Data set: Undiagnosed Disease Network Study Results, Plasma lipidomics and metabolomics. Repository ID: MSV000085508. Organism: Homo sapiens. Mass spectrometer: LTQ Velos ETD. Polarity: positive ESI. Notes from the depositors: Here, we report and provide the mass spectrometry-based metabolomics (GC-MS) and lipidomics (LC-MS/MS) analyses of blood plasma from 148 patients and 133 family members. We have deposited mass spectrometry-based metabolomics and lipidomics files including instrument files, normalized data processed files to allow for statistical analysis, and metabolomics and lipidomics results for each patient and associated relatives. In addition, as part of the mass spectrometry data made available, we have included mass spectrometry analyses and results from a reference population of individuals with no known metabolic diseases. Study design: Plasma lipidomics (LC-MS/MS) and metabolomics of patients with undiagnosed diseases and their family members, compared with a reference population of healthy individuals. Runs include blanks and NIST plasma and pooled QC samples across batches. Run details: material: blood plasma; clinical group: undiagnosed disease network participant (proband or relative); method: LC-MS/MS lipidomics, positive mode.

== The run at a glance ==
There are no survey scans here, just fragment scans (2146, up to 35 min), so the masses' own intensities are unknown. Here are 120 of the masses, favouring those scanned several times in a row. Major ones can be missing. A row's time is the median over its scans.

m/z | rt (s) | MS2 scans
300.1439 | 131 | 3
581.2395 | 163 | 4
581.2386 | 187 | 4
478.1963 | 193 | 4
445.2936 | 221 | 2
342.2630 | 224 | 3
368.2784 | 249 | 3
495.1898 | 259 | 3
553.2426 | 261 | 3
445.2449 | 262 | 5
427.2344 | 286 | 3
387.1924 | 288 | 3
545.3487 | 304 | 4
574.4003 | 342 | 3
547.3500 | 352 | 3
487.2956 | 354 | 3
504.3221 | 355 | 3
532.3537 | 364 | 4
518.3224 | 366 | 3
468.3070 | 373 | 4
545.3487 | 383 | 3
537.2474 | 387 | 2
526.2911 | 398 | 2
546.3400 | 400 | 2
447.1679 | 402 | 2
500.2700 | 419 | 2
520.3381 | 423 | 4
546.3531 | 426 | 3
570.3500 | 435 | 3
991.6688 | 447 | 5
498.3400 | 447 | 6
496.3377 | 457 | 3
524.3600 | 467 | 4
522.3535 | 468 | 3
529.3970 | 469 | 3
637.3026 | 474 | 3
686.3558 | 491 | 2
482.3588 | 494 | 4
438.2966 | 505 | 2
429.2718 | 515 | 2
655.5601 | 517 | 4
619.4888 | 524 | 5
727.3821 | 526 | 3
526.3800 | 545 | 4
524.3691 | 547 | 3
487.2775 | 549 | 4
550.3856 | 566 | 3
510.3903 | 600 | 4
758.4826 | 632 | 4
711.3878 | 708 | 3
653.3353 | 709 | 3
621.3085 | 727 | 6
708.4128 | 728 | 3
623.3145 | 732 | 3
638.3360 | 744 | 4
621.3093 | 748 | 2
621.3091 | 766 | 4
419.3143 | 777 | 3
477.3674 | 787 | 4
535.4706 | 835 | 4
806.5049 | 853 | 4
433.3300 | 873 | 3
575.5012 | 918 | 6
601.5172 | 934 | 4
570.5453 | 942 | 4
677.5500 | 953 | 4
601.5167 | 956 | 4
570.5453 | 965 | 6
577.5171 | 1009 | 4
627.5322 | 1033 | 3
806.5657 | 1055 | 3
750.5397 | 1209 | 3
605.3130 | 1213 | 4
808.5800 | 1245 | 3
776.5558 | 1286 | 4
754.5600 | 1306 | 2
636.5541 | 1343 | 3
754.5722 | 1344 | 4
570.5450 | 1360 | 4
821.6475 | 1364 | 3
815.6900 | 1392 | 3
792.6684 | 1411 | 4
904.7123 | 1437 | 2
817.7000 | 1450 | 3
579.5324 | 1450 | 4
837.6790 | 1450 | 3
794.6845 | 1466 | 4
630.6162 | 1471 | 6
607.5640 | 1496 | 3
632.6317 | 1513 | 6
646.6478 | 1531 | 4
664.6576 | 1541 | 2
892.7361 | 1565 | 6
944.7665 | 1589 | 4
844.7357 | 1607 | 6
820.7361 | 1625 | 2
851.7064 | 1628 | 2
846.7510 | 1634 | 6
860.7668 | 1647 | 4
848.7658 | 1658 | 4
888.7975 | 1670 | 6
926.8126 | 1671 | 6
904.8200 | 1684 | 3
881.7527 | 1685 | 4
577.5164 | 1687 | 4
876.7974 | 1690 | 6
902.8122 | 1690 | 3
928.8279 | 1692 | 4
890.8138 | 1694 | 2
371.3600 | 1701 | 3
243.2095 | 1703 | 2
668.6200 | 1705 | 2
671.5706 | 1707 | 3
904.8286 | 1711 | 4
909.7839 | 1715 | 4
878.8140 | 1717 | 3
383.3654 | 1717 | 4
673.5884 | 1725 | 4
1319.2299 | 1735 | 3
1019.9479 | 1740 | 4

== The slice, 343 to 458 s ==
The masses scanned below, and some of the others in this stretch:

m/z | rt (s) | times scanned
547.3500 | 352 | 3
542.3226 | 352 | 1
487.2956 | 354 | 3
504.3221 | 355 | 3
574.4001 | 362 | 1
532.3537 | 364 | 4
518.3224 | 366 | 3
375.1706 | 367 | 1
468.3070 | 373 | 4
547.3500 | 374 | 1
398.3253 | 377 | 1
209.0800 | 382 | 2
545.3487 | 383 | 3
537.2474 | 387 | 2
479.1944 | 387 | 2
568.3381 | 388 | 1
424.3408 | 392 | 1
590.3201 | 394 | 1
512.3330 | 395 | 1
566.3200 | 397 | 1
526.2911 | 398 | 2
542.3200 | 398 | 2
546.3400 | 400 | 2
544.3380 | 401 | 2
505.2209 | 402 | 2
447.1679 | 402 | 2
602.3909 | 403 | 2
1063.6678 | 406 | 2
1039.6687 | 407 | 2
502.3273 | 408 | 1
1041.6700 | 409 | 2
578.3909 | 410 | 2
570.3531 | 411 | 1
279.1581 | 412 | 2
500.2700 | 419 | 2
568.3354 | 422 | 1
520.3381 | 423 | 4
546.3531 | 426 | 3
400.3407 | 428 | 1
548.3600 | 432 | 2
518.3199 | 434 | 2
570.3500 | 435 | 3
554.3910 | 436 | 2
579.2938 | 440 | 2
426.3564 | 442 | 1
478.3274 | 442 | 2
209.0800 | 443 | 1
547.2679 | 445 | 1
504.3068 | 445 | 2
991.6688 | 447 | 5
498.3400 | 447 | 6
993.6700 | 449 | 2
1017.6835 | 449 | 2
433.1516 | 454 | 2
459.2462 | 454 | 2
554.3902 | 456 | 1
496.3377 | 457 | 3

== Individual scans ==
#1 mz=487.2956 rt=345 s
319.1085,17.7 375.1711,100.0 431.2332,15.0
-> Tentatively CC(C)(C)c1cc2c(c(C(C)(C)C)c1)OP(=O)(O)Oc1c(cc(C(C)(C)C)cc1C(C)(C)C)C2 (C29H43O4P, [M+H]+). Likely class: Organic phosphoric acids and derivatives.
Structure candidates for C29H43O4P [M+H]+, most likely first: CC(C)(C)c1cc2c(c(C(C)(C)C)c1)OP(=O)(O)Oc1c(cc(C(C)(C)C)cc1C(C)(C)C)C2: 0.54; CC(C)(C)c1ccc2c(C(C)(C)C)c1Cc1c(C(C)(C)C)ccc(c1C(C)(C)C)OP(=O)(O)O2: 0.04; COP1(=O)Oc2c(cc(C(C)(C)C)cc2C(C)(C)C)-c2cc(C(C)(C)C)cc(C(C)(C)C)c2O1: 0.04; CC(C)(C)c1cc2c(c(C(C)(C)C)c1)Cc1c(cc(C(C)(C)C)cc1C(C)(C)C)OP(=O)(O)O2: 0.04; something else: 0.34
Peak assignments: m/z 319.1085 C17H20O4P+ loss of C12H24; m/z 375.1711 C21H28O4P+ loss of C8H16; m/z 431.2332 C25H36O4P+ loss of C4H8

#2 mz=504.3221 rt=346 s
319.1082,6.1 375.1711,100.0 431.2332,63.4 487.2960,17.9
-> Comes out with scan 1, and the two masses fit one molecule, C29H43O4P, as [M+H]+ there and [M+NH4]+ here. The ion is then C29H47NO4P+.
Structure candidates for C29H43O4P [M+NH4]+, most likely first: CC(C)(C)c1cc2c(c(C(C)(C)C)c1)OP(=O)(O)Oc1c(cc(C(C)(C)C)cc1C(C)(C)C)C2: 0.47; something else: 0.53
Peak assignments: m/z 319.1082 C17H20O4P+ loss of C12H27N; m/z 375.1711 C21H28O4P+ loss of C8H19N; m/z 431.2332 C25H36O4P+ loss of C4H11N; m/z 487.2960 C29H44O4P+ loss of NH3

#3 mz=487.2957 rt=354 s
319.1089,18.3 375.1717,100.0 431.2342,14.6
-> Tentatively CC(C)(C)c1cc2c(c(C(C)(C)C)c1)OP(=O)(O)Oc1c(cc(C(C)(C)C)cc1C(C)(C)C)C2 (C29H43O4P, [M+H]+).
Structure candidates for C29H43O4P [M+H]+, most likely first: CC(C)(C)c1cc2c(c(C(C)(C)C)c1)OP(=O)(O)Oc1c(cc(C(C)(C)C)cc1C(C)(C)C)C2: 0.53; CC(C)(C)c1ccc2c(C(C)(C)C)c1Cc1c(C(C)(C)C)ccc(c1C(C)(C)C)OP(=O)(O)O2: 0.04; COP1(=O)Oc2c(cc(C(C)(C)C)cc2C(C)(C)C)-c2cc(C(C)(C)C)cc(C(C)(C)C)c2O1: 0.04; CC(C)(C)c1cc2c(c(C(C)(C)C)c1)Cc1c(cc(C(C)(C)C)cc1C(C)(C)C)OP(=O)(O)O2: 0.04; something else: 0.35
Peak assignments: m/z 319.1089 C17H20O4P+ loss of C12H24; m/z 375.1717 C21H28O4P+ loss of C8H16; m/z 431.2342 C25H36O4P+ loss of C4H8

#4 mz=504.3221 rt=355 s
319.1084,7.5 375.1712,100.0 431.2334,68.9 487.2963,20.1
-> Comes out with scan 1, and together they fit one molecule, C29H43O4P, as [M+H]+ there and [M+NH4]+ here. That would make the ion C29H47NO4P+.
Structure candidates for C29H43O4P [M+NH4]+, most likely first: CC(C)(C)c1cc2c(c(C(C)(C)C)c1)OP(=O)(O)Oc1c(cc(C(C)(C)C)cc1C(C)(C)C)C2: 0.47; something else: 0.53
Peak assignments: m/z 319.1084 C17H20O4P+ loss of C12H27N; m/z 375.1712 C21H28O4P+ loss of C8H19N; m/z 431.2334 C25H36O4P+ loss of C4H11N; m/z 487.2963 C29H44O4P+ loss of NH3

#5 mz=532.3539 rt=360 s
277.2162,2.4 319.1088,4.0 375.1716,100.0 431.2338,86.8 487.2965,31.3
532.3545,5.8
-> Precursor loses C2H7N to 487.2965. Candidate ion formulas, none certain: C31H51NO4P+, score 0.69. If right, neutral C31H50NO4P, [M+H]+. Assuming C31H51NO4P+: assigned product ions: 487.2965 C29H44O4P+, 431.2338 C25H36O4P+, 375.1716 C21H28O4P+, 319.1088 C17H20O4P+. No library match.

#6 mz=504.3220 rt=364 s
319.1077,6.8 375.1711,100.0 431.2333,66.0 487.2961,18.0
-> This mass peaks at the same time as that of scan 1, and the two masses fit one molecule, C29H43O4P, as [M+H]+ there and [M+NH4]+ here. That would make the ion C29H47NO4P+.
Structure candidates for C29H43O4P [M+NH4]+, most likely first: CC(C)(C)c1cc2c(c(C(C)(C)C)c1)OP(=O)(O)Oc1c(cc(C(C)(C)C)cc1C(C)(C)C)C2: 0.47; something else: 0.53
Peak assignments: m/z 319.1077 C17H20O4P+ loss of C12H27N; m/z 375.1711 C21H28O4P+ loss of C8H19N; m/z 431.2333 C25H36O4P+ loss of C4H11N; m/z 487.2961 C29H44O4P+ loss of NH3

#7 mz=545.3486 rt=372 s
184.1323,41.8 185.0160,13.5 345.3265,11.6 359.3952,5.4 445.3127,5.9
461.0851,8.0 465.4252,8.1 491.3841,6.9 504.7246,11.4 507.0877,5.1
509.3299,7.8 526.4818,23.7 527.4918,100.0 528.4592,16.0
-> Tentative composition C31H50N2O4P+. Another ion of the same compound would help confirm this. Some main peaks are unassigned, so the spectrum may be mixed.

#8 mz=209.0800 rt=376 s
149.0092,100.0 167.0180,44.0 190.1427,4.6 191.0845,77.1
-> Tentative composition C11H13O4+. Some main peaks are unassigned, so the spectrum may be mixed.

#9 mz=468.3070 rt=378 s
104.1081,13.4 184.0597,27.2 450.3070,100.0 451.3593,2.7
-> Tentative composition C22H47NO7P+. Some main peaks are unassigned, so the spectrum may be mixed.

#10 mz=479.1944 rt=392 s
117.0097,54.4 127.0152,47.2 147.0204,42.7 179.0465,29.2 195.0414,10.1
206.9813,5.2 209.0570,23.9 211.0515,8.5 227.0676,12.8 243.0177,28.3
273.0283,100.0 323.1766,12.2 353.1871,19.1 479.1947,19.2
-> Likely formula C21H36O8P2 ([M+H]+, ion C21H37O8P2+).
Structure candidates for C21H36O8P2 [M+H]+, most likely first: COP(=O)(OC)OCC1(CO)COP(Oc2ccc(C(C)(C)C)cc2C(C)(C)C)OC1 (in silico): 0.13; something else: 0.87
Peak assignments: m/z 127.0152 C2H8O4P+; m/z 147.0204 C5H8O3P+; m/z 179.0465 C6H12O4P+; m/z 195.0414 C6H12O5P+; m/z 206.9813 C2H9O7P2+; m/z 209.0570 C7H14O5P+; m/z 211.0515 C10H12O3P+; m/z 243.0177 C6H13O6P2+; m/z 273.0283 C7H15O7P2+; m/z 323.1766 C18H28O3P+ loss of C3H9O5P; m/z 353.1871 C19H30O4P+ loss of C2H7O4P; m/z 479.1947 C21H37O8P2+ precursor

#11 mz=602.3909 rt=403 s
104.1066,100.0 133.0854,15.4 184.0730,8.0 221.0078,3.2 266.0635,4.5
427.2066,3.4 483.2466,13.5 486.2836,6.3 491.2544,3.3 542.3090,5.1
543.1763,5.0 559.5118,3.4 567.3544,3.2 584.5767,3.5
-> Fragments with one fitting formula: 133.0854 C6H13O3+, 104.1066 C5H14NO+. Possible markers: 133.0854 (polyethylene glycol unit), 104.1066 (choline). No formula scored well. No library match.

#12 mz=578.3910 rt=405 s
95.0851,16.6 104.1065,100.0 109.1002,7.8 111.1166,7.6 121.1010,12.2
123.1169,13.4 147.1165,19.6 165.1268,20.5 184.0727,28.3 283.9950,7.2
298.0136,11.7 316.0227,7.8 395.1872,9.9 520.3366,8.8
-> Fragments with one fitting formula: 165.1268 C11H17O+, 147.1165 C11H15+, 123.1169 C9H15+, 121.1010 C9H13+, 111.1166 C8H15+, 104.1065 C5H14NO+, 95.0851 C7H11+. Possible markers: 104.1065 (choline). No formula scored well. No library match.

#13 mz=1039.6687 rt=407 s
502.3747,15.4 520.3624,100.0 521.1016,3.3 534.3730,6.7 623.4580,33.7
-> Tentative composition C52H101N2O14P2+. This scan alone may not settle the call. Some main peaks are unassigned, so the spectrum may be mixed.

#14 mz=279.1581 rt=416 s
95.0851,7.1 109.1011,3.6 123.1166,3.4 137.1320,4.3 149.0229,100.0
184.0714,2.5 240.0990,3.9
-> [M+H]+ of C16H22O4; a weak lead is Dibutyl phthalate, CCCCOC(=O)c1ccccc1C(=O)OCCCC or something close to it.
Peak assignments: m/z 95.0851 C7H11+ loss of C9H12O4; m/z 137.1320 C10H17+ loss of C6H6O4; m/z 149.0229 C8H5O3+ loss of C8H18O

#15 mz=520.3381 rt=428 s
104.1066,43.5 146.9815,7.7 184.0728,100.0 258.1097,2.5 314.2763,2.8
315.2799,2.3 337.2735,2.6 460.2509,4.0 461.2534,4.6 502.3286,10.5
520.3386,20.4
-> Likely formula C26H50NO7P ([M+H]+, ion C26H51NO7P+).
Peak assignments: m/z 104.1066 C5H14NO+; m/z 184.0728 C5H15NO4P+; m/z 502.3286 C26H49NO6P+ loss of H2O; m/z 520.3386 C26H51NO7P+ precursor

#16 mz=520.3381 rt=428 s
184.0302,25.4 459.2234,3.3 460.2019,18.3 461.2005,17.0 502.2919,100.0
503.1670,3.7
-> Tentative composition C26H51NO7P+. Some main peaks are unassigned, so the spectrum may be mixed.

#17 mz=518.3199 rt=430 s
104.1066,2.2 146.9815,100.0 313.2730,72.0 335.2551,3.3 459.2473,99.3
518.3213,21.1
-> Tentatively the lipid LPC 16:0 (C24H50NO7P, [M+Na]+).
Peak assignments: m/z 146.9815 C2H5NaO4P+; m/z 313.2730 C19H37O3+; m/z 459.2473 C21H41NaO7P+ loss of C3H9N; m/z 518.3213 C24H50NNaO7P+ precursor

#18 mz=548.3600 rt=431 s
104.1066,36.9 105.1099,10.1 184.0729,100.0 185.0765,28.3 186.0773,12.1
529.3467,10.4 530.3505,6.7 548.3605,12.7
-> Tentatively the lipid LPC 20:3 (C28H52NO7P, [M+H]+). What was isolated is the M+2 isotope of that ion.

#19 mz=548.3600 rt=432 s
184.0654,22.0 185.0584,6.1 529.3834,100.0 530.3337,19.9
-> Tentative composition C28H53NO7P+. What was isolated is the M+2 isotope of that ion.

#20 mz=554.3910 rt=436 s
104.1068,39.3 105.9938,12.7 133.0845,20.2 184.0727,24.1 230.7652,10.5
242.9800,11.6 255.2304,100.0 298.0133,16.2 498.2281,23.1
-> Tentative composition C26H57N3O7P+. This scan alone may not settle the call.
Peak assignments: m/z 104.1068 C5H14NO+; m/z 184.0727 C5H15NO4P+; m/z 255.2304 C16H31O2+

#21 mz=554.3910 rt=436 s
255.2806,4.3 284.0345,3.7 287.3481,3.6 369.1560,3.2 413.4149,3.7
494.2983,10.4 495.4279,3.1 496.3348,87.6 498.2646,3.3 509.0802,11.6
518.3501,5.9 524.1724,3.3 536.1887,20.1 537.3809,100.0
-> Tentative composition C26H57N3O7P+. This scan alone may not settle the call.

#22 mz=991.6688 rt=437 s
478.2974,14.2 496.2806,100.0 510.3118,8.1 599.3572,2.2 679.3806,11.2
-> Tentative composition C48H101N2O14P2+. This scan alone may not settle the call.
Peak assignments: m/z 496.2806 C26H43NO6P+; m/z 510.3118 C31H45NO3P+

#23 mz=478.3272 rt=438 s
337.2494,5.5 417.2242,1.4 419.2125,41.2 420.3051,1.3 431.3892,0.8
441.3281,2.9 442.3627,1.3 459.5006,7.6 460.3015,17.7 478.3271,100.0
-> The ion is C24H49NO6P+. This scan alone may not settle the call.

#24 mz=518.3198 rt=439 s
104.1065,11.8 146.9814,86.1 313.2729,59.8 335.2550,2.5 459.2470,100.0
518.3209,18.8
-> Tentatively the lipid LPC 16:0 (C24H50NO7P, [M+Na]+).
Peak assignments: m/z 104.1065 C5H14NO+; m/z 146.9814 C2H5NaO4P+; m/z 313.2729 C19H37O3+; m/z 459.2470 C21H41NaO7P+ loss of C3H9N; m/z 518.3209 C24H50NNaO7P+ precursor

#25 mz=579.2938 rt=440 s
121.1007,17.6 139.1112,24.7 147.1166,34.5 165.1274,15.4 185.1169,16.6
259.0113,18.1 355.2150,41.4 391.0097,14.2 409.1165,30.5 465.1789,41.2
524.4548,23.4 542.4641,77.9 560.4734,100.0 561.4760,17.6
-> Fragments with one fitting formula: 165.1274 C11H17O+, 147.1166 C11H15+, 139.1112 C9H15O+, 121.1007 C9H13+. No formula scored well. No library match.

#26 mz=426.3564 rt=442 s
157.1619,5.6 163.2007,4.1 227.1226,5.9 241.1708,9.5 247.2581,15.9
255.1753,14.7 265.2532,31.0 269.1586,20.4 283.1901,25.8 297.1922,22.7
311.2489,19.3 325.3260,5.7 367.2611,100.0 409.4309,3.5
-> Tentative composition C25H48NO4+.

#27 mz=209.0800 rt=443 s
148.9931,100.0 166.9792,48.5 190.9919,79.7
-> Tentative composition C11H13O4+. This scan alone may not settle the call. Some main peaks are unassigned, so the spectrum may be mixed.

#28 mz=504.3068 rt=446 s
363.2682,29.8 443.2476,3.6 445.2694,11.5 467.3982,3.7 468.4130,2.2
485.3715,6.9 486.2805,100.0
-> The ion is C25H47NO7P+. This scan alone may not settle the call. Some main peaks are unassigned, so the spectrum may be mixed.

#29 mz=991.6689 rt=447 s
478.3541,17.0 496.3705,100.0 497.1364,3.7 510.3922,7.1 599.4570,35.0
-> The ion is C48H101N2O14P2+. This scan alone may not settle the call.
Peak assignments: m/z 478.3541 C31H46N2O2+•; m/z 599.4570 C31H69O6P2+

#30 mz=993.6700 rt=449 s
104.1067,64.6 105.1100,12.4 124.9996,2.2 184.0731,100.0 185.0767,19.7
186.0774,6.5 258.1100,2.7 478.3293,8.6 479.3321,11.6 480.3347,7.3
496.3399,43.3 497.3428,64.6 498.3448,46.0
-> Tentative composition C48H101N2O14P2+. What was isolated is the M+2 isotope of that ion.

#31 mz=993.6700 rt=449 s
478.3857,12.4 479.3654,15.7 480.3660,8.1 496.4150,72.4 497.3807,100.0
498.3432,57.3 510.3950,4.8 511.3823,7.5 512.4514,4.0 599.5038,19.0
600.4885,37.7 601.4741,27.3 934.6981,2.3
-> Tentative composition C48H101N2O14P2+. What was isolated is the M+2 isotope of that ion.

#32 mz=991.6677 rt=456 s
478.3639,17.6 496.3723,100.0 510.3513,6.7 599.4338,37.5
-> The ion is C48H101N2O14P2+. This scan alone may not settle the call.
Peak assignments: m/z 478.3639 C25H53NO5P+; m/z 599.4338 C30H63O11+

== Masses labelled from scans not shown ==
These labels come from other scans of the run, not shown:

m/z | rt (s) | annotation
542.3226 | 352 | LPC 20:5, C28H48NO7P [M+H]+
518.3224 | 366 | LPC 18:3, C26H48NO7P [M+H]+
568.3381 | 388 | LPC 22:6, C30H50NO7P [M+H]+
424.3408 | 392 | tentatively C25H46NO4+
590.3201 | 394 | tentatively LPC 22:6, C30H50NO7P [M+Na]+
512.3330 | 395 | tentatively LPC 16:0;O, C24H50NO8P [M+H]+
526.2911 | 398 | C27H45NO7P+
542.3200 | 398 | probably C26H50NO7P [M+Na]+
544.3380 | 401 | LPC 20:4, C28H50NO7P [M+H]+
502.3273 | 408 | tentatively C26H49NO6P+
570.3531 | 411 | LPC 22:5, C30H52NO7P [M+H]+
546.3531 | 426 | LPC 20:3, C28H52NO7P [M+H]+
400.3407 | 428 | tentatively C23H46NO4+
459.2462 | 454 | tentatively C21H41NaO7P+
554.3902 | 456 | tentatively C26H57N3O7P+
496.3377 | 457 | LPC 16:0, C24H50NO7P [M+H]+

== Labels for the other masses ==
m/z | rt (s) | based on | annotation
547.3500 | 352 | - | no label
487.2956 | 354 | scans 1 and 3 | tentatively CC(C)(C)c1cc2c(c(C(C)(C)C)c1)OP(=O)(O)Oc1c(cc(C(C)(C)C)cc1C(C)(C)C)C2, C29H43O4P [M+H]+, usually a lab contaminant
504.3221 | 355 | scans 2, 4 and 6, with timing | probably [M+NH4]+ of the molecule that gives 487.2956 (C29H43O4P), usually a lab contaminant
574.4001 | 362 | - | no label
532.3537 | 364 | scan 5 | no label
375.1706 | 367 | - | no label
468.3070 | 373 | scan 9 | tentatively C22H47NO7P+ (the spectrum may be mixed)
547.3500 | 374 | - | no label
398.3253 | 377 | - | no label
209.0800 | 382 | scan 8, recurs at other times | tentatively C11H13O4+ (the spectrum may be mixed) (perhaps background, or a peak's tail)
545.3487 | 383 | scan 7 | tentatively C31H50N2O4P+ (the spectrum may be mixed)
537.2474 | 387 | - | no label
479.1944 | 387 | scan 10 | probably C21H36O8P2 [M+H]+
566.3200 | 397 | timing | probably [M+Na]+ of the molecule that gives 544.3380 (LPC 20:4)
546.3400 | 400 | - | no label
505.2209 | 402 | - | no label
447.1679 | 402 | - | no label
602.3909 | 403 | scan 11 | no label
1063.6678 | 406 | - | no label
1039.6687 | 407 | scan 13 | tentatively C52H101N2O14P2+ (the spectrum may be mixed)
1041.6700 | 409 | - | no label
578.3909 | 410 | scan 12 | no label
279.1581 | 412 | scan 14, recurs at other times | tentatively Dibutyl phthalate or an isomer, C16H22O4 [M+H]+, usually a lab contaminant (perhaps background, or a peak's tail)
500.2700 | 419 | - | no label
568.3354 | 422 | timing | probably [M+Na]+ of the molecule that gives 546.3531 (LPC 20:3)
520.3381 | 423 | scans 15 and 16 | probably C26H50NO7P [M+H]+
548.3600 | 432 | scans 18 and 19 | perhaps an isotope peak of C28H53NO7P+
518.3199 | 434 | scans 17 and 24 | tentatively LPC 16:0, C24H50NO7P [M+Na]+
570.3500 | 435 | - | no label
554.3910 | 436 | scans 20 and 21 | tentatively C26H57N3O7P+
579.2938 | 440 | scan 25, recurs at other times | no label (perhaps background, or a peak's tail)
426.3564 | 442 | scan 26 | tentatively C25H48NO4+
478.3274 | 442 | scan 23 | probably C24H49NO6P+
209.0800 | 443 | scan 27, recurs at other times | tentatively C11H13O4+ (the spectrum may be mixed) (perhaps background, or a peak's tail)
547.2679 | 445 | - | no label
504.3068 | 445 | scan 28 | probably C25H47NO7P+ (the spectrum may be mixed)
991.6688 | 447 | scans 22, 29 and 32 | tentatively C48H101N2O14P2+
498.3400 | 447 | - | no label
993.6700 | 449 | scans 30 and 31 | perhaps an isotope peak of C48H101N2O14P2+
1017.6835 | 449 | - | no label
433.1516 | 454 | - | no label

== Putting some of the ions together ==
- At 354 s, 2 masses probably come from one molecule, tentatively CC(C)(C)c1cc2c(c(C(C)(C)C)c1)OP(=O)(O)Oc1c(cc(C(C)(C)C)cc1C(C)(C)C)C2 (C29H43O4P), usually a lab contaminant: 487.2956 [M+H]+ and 504.3221 [M+NH4]+.
- At 401 s, 2 masses probably come from one molecule, LPC 20:4 (C28H50NO7P): 544.3380 [M+H]+ and 566.3200 [M+Na]+.
- At 426 s, 2 masses probably come from one molecule, LPC 20:3 (C28H52NO7P): 546.3531 [M+H]+ and 568.3354 [M+Na]+.